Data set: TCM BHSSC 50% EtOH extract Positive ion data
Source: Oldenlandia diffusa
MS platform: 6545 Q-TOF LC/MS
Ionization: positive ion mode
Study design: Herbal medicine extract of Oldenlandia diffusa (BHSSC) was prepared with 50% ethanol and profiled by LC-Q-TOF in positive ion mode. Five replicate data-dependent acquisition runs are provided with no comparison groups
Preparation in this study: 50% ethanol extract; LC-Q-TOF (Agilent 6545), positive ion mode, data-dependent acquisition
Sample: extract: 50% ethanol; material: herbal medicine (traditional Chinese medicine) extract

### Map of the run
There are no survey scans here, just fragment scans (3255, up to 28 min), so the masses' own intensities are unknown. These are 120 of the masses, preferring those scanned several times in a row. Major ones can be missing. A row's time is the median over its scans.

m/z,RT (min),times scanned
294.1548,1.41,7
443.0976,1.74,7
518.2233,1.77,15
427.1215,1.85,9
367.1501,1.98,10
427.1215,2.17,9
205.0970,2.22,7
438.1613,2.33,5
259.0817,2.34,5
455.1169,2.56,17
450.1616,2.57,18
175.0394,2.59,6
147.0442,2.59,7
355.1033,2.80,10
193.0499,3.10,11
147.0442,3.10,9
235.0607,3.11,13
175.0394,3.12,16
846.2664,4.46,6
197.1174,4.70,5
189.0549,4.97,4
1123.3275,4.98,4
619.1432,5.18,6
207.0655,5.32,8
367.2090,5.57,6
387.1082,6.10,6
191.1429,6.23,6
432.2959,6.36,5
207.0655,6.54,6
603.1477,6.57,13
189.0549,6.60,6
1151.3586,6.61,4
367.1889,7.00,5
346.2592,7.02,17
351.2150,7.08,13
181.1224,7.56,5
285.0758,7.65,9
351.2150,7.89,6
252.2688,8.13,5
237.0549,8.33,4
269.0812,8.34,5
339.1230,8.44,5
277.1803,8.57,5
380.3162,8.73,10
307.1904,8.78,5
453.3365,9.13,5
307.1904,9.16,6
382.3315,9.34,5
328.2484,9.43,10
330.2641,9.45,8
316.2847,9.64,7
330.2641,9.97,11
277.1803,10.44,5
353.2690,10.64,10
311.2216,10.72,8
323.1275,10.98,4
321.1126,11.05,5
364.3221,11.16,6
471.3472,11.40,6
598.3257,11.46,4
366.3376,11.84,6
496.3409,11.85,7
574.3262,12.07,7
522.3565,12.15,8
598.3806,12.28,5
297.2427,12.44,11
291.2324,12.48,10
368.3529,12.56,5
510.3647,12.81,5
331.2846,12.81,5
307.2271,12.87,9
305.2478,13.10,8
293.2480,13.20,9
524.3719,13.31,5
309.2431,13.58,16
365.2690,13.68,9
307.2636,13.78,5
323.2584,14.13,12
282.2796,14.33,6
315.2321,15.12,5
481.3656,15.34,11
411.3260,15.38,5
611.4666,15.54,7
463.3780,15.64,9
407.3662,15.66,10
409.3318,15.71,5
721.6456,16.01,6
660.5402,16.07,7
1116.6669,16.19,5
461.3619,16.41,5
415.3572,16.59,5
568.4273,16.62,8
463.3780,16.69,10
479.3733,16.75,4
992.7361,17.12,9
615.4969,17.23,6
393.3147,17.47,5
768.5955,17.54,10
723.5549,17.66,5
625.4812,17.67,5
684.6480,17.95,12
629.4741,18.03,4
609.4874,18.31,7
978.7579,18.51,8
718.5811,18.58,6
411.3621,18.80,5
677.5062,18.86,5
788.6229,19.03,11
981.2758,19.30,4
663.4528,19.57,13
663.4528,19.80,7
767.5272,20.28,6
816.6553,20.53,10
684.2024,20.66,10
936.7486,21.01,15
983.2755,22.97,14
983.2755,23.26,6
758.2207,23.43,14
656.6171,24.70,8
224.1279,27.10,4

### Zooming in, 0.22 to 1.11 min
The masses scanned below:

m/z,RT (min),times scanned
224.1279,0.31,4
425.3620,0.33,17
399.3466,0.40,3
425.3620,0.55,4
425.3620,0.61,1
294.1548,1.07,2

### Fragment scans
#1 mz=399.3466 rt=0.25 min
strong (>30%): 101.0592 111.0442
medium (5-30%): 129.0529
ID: C24H47O4+; most likely C24H46O4 as [M+H]+. No structure assigned. Likely class: Fatty Acyls.
Peaks: 101.0592: C5H9O2+; 111.0442: C6H7O2+
Possible structures for C24H46O4 [M+H]+ (probability): bis(7-methyloctyl) hexanedioate, CC(C)CCCCCCOC(=O)CCCCC(=O)OCCCCCCC(C)C: 15%; none of these: 85%

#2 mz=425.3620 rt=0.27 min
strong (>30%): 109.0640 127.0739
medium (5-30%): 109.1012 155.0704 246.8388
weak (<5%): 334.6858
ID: DINCH, CC(C)CCCCCCOC(=O)C1CCCCC1C(=O)OCCCCCCC(C)C or a close isomer (C26H48O4, [M+H]+).
Peaks: 109.0640: C7H9O+; 109.1012: C8H13+; 127.0739: C7H11O2+; 155.0704: C8H11O3+
Possible structures for C26H48O4 [M+H]+ (probability): DINCH, CC(C)CCCCCCOC(=O)C1CCCCC1C(=O)OCCCCCCC(C)C: 39%; bis(2,6-dimethylheptyl) cyclohexane-1,2-dicarboxylate, CC(C)CCCC(C)COC(=O)C1CCCCC1C(=O)OCC(C)CCCC(C)C: 3%; none of these: 58%

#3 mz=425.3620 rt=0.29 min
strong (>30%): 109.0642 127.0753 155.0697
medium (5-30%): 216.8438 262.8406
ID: DINCH, CC(C)CCCCCCOC(=O)C1CCCCC1C(=O)OCCCCCCC(C)C or a close isomer (C26H48O4, [M+H]+).
Peaks: 109.0642: C7H9O+; 127.0753: C7H11O2+; 155.0697: C8H11O3+
Possible structures for C26H48O4 [M+H]+ (probability): DINCH, CC(C)CCCCCCOC(=O)C1CCCCC1C(=O)OCCCCCCC(C)C: 39%; bis(2,6-dimethylheptyl) cyclohexane-1,2-dicarboxylate, CC(C)CCCC(C)COC(=O)C1CCCCC1C(=O)OCC(C)CCCC(C)C: 3%; none of these: 58%

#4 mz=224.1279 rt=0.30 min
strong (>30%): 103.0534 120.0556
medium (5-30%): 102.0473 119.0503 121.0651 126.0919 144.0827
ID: Candidate ion formulas, none certain: C12H18NO3+ 0.57. The first would be C12H17NO3 as [M+H]+. Under C12H18NO3+: fragment formulas: 121.0651 C8H9O+, 103.0534 C8H7+.

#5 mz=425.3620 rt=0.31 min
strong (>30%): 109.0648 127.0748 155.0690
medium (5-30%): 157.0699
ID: DINCH, CC(C)CCCCCCOC(=O)C1CCCCC1C(=O)OCCCCCCC(C)C or a close isomer (C26H48O4, [M+H]+).
Peaks: 109.0648: C7H9O+; 127.0748: C7H11O2+; 155.0690: C8H11O3+
Possible structures for C26H48O4 [M+H]+ (probability): DINCH, CC(C)CCCCCCOC(=O)C1CCCCC1C(=O)OCCCCCCC(C)C: 39%; bis(2,6-dimethylheptyl) cyclohexane-1,2-dicarboxylate, CC(C)CCCC(C)COC(=O)C1CCCCC1C(=O)OCC(C)CCCC(C)C: 3%; none of these: 58%

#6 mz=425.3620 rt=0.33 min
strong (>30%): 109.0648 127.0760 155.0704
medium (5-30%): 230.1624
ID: DINCH, CC(C)CCCCCCOC(=O)C1CCCCC1C(=O)OCCCCCCC(C)C or a close isomer (C26H48O4, [M+H]+).
Peaks: 109.0648: C7H9O+; 155.0704: C8H11O3+
Possible structures for C26H48O4 [M+H]+ (probability): DINCH, CC(C)CCCCCCOC(=O)C1CCCCC1C(=O)OCCCCCCC(C)C: 39%; bis(2,6-dimethylheptyl) cyclohexane-1,2-dicarboxylate, CC(C)CCCC(C)COC(=O)C1CCCCC1C(=O)OCC(C)CCCC(C)C: 3%; none of these: 58%

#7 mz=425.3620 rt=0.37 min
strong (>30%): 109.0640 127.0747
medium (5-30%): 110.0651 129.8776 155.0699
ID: DINCH, CC(C)CCCCCCOC(=O)C1CCCCC1C(=O)OCCCCCCC(C)C or a close isomer (C26H48O4, [M+H]+). Likely class: Fatty Acyls.
Peaks: 109.0640: C7H9O+; 127.0747: C7H11O2+; 155.0699: C8H11O3+
Possible structures for C26H48O4 [M+H]+ (probability): DINCH, CC(C)CCCCCCOC(=O)C1CCCCC1C(=O)OCCCCCCC(C)C: 38%; bis(2,6-dimethylheptyl) cyclohexane-1,2-dicarboxylate, CC(C)CCCC(C)COC(=O)C1CCCCC1C(=O)OCC(C)CCCC(C)C: 3%; none of these: 59%

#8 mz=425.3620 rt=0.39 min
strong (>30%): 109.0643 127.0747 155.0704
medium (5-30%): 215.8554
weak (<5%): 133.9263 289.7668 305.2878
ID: [M+H]+ of C26H48O4; probably DINCH, CC(C)CCCCCCOC(=O)C1CCCCC1C(=O)OCCCCCCC(C)C or a near isomer.
Peaks: 109.0643: C7H9O+; 127.0747: C7H11O2+; 155.0704: C8H11O3+
Possible structures for C26H48O4 [M+H]+ (probability): DINCH, CC(C)CCCCCCOC(=O)C1CCCCC1C(=O)OCCCCCCC(C)C: 38%; bis(2,6-dimethylheptyl) cyclohexane-1,2-dicarboxylate, CC(C)CCCC(C)COC(=O)C1CCCCC1C(=O)OCC(C)CCCC(C)C: 3%; none of these: 59%

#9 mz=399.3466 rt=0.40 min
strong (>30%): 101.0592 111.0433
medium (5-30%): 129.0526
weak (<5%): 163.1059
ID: C24H47O4+; most likely C24H46O4 as [M+H]+. No structure assigned. Likely class: Fatty Acyls.
Peaks: 101.0592: C5H9O2+; 111.0433: C6H7O2+
Possible structures for C24H46O4 [M+H]+ (probability): bis(7-methyloctyl) hexanedioate, CC(C)CCCCCCOC(=O)CCCCC(=O)OCCCCCCC(C)C: 15%; none of these: 85%

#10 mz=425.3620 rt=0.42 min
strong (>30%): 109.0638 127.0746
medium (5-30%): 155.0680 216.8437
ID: DINCH, CC(C)CCCCCCOC(=O)C1CCCCC1C(=O)OCCCCCCC(C)C or a close isomer (C26H48O4, [M+H]+).
Peaks: 109.0638: C7H9O+; 127.0746: C7H11O2+
Possible structures for C26H48O4 [M+H]+ (probability): DINCH, CC(C)CCCCCCOC(=O)C1CCCCC1C(=O)OCCCCCCC(C)C: 39%; bis(2,6-dimethylheptyl) cyclohexane-1,2-dicarboxylate, CC(C)CCCC(C)COC(=O)C1CCCCC1C(=O)OCC(C)CCCC(C)C: 3%; none of these: 58%

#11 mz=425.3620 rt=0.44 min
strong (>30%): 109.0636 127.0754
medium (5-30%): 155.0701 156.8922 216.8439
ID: [M+H]+ of C26H48O4; probably DINCH, CC(C)CCCCCCOC(=O)C1CCCCC1C(=O)OCCCCCCC(C)C or a near isomer.
Peaks: 109.0636: C7H9O+; 127.0754: C7H11O2+; 155.0701: C8H11O3+
Possible structures for C26H48O4 [M+H]+ (probability): DINCH, CC(C)CCCCCCOC(=O)C1CCCCC1C(=O)OCCCCCCC(C)C: 38%; bis(2,6-dimethylheptyl) cyclohexane-1,2-dicarboxylate, CC(C)CCCC(C)COC(=O)C1CCCCC1C(=O)OCC(C)CCCC(C)C: 3%; none of these: 59%

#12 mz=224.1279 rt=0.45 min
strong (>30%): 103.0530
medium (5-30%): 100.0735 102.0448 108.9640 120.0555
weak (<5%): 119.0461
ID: Candidate ion formulas, none certain: C12H18NO3+ 0.22. By mass alone: 103.0530 C8H7+.

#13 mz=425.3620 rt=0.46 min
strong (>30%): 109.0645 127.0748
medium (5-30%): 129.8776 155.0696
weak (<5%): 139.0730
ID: DINCH, CC(C)CCCCCCOC(=O)C1CCCCC1C(=O)OCCCCCCC(C)C or a close isomer (C26H48O4, [M+H]+).
Peaks: 109.0645: C7H9O+; 127.0748: C7H11O2+; 155.0696: C8H11O3+
Possible structures for C26H48O4 [M+H]+ (probability): DINCH, CC(C)CCCCCCOC(=O)C1CCCCC1C(=O)OCCCCCCC(C)C: 39%; bis(2,6-dimethylheptyl) cyclohexane-1,2-dicarboxylate, CC(C)CCCC(C)COC(=O)C1CCCCC1C(=O)OCC(C)CCCC(C)C: 3%; none of these: 58%

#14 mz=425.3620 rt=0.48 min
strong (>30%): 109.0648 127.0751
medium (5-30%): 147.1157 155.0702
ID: DINCH, CC(C)CCCCCCOC(=O)C1CCCCC1C(=O)OCCCCCCC(C)C or a close isomer (C26H48O4, [M+H]+). Likely class: Fatty Acyls.
Peaks: 109.0648: C7H9O+; 127.0751: C7H11O2+; 147.1157: C11H15+; 155.0702: C8H11O3+
Possible structures for C26H48O4 [M+H]+ (probability): DINCH, CC(C)CCCCCCOC(=O)C1CCCCC1C(=O)OCCCCCCC(C)C: 39%; bis(2,6-dimethylheptyl) cyclohexane-1,2-dicarboxylate, CC(C)CCCC(C)COC(=O)C1CCCCC1C(=O)OCC(C)CCCC(C)C: 3%; none of these: 58%

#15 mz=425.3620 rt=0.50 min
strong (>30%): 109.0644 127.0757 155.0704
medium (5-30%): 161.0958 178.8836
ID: DINCH, CC(C)CCCCCCOC(=O)C1CCCCC1C(=O)OCCCCCCC(C)C or a close isomer (C26H48O4, [M+H]+). Likely class: Fatty Acyls.
Peaks: 109.0644: C7H9O+; 127.0757: C7H11O2+; 155.0704: C8H11O3+; 161.0958: C11H13O+
Possible structures for C26H48O4 [M+H]+ (probability): DINCH, CC(C)CCCCCCOC(=O)C1CCCCC1C(=O)OCCCCCCC(C)C: 39%; bis(2,6-dimethylheptyl) cyclohexane-1,2-dicarboxylate, CC(C)CCCC(C)COC(=O)C1CCCCC1C(=O)OCC(C)CCCC(C)C: 3%; none of these: 58%

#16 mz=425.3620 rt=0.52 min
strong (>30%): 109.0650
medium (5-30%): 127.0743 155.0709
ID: DINCH, CC(C)CCCCCCOC(=O)C1CCCCC1C(=O)OCCCCCCC(C)C or a close isomer (C26H48O4, [M+H]+).
Peaks: 109.0650: C7H9O+; 127.0743: C7H11O2+
Possible structures for C26H48O4 [M+H]+ (probability): DINCH, CC(C)CCCCCCOC(=O)C1CCCCC1C(=O)OCCCCCCC(C)C: 39%; bis(2,6-dimethylheptyl) cyclohexane-1,2-dicarboxylate, CC(C)CCCC(C)COC(=O)C1CCCCC1C(=O)OCC(C)CCCC(C)C: 3%; none of these: 58%

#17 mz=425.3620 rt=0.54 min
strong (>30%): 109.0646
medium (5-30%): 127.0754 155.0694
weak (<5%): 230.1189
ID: [M+H]+ of C26H48O4; probably DINCH, CC(C)CCCCCCOC(=O)C1CCCCC1C(=O)OCCCCCCC(C)C or a near isomer. Likely class: Fatty Acyls.
Peaks: 109.0646: C7H9O+; 127.0754: C7H11O2+; 155.0694: C8H11O3+
Possible structures for C26H48O4 [M+H]+ (probability): DINCH, CC(C)CCCCCCOC(=O)C1CCCCC1C(=O)OCCCCCCC(C)C: 38%; bis(2,6-dimethylheptyl) cyclohexane-1,2-dicarboxylate, CC(C)CCCC(C)COC(=O)C1CCCCC1C(=O)OCC(C)CCCC(C)C: 3%; none of these: 59%

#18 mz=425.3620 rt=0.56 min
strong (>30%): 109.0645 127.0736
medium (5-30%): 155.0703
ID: DINCH, CC(C)CCCCCCOC(=O)C1CCCCC1C(=O)OCCCCCCC(C)C or a close isomer (C26H48O4, [M+H]+).
Peaks: 109.0645: C7H9O+; 155.0703: C8H11O3+
Possible structures for C26H48O4 [M+H]+ (probability): DINCH, CC(C)CCCCCCOC(=O)C1CCCCC1C(=O)OCCCCCCC(C)C: 39%; bis(2,6-dimethylheptyl) cyclohexane-1,2-dicarboxylate, CC(C)CCCC(C)COC(=O)C1CCCCC1C(=O)OCC(C)CCCC(C)C: 3%; none of these: 58%

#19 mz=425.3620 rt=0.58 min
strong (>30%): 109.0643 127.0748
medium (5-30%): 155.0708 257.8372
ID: DINCH, CC(C)CCCCCCOC(=O)C1CCCCC1C(=O)OCCCCCCC(C)C or a close isomer (C26H48O4, [M+H]+).
Peaks: 109.0643: C7H9O+; 127.0748: C7H11O2+
Possible structures for C26H48O4 [M+H]+ (probability): DINCH, CC(C)CCCCCCOC(=O)C1CCCCC1C(=O)OCCCCCCC(C)C: 39%; bis(2,6-dimethylheptyl) cyclohexane-1,2-dicarboxylate, CC(C)CCCC(C)COC(=O)C1CCCCC1C(=O)OCC(C)CCCC(C)C: 3%; none of these: 58%

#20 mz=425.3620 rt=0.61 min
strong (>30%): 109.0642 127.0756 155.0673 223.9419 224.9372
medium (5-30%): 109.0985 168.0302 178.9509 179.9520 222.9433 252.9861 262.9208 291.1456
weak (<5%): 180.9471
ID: Tentatively DINCH, CC(C)CCCCCCOC(=O)C1CCCCC1C(=O)OCCCCCCC(C)C (C26H48O4, [M+H]+). Much of the strong signal is not assigned to this ion.

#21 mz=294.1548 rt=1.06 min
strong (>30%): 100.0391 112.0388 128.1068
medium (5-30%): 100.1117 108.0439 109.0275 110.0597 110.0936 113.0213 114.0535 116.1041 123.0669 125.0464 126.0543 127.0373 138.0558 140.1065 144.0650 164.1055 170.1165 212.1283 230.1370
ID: Best ion formula, uncertain: C12H24NO7+. The call may need more than this one scan.
Peaks: 100.0391: C4H6NO2+; 100.1117: C6H14N+; 108.0439: C6H6NO+; 109.0275: C6H5O2+; 110.0597: C6H8NO+; 112.0388: C5H6NO2+; 123.0669: C7H9NO+•; 125.0464: C6H7NO2+•; 126.0543: C6H8NO2+; 128.1068: C7H14NO+; 140.1065: C8H14NO+; 144.0650: C6H10NO3+; 164.1055: C10H14NO+; 170.1165: C9H16NO2+; 212.1283: C11H18NO3+; 230.1370: C11H20NO4+ (CH2O2 + H2O lost)

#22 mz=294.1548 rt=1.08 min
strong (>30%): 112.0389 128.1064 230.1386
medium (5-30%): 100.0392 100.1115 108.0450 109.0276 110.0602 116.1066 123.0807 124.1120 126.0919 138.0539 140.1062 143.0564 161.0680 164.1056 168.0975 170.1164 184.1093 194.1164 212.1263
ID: Best ion formula, uncertain: C12H24NO7+. The call may need more than this one scan.
Peaks: 100.0392: C4H6NO2+; 100.1115: C6H14N+; 108.0450: C6H6NO+; 109.0276: C6H5O2+; 110.0602: C6H8NO+; 112.0389: C5H6NO2+; 116.1066: C6H14NO+; 123.0807: C8H11O+; 124.1120: C8H14N+; 128.1064: C7H14NO+; 138.0539: C7H8NO2+; 140.1062: C8H14NO+; 164.1056: C10H14NO+; 170.1164: C9H16NO2+; 194.1164: C11H16NO2+; 212.1263: C11H18NO3+; 230.1386: C11H20NO4+ (CH2O2 + H2O lost)

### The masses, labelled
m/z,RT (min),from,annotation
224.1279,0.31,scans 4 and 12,unknown
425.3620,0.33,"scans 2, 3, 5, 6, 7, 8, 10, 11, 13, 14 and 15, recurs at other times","DINCH or an isomer, C26H48O4 [M+H]+, usually a lab contaminant (perhaps background, or a peak's tail)"
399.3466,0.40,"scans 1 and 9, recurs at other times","probably C24H46O4 [M+H]+ (perhaps background, or a peak's tail)"
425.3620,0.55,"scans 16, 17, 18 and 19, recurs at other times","DINCH or an isomer, C26H48O4 [M+H]+, usually a lab contaminant (perhaps background, or a peak's tail)"
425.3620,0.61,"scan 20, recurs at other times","tentatively DINCH, C26H48O4 [M+H]+ (the spectrum may be mixed), usually a lab contaminant (perhaps background, or a peak's tail)"
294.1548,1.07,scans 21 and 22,tentatively C12H24NO7+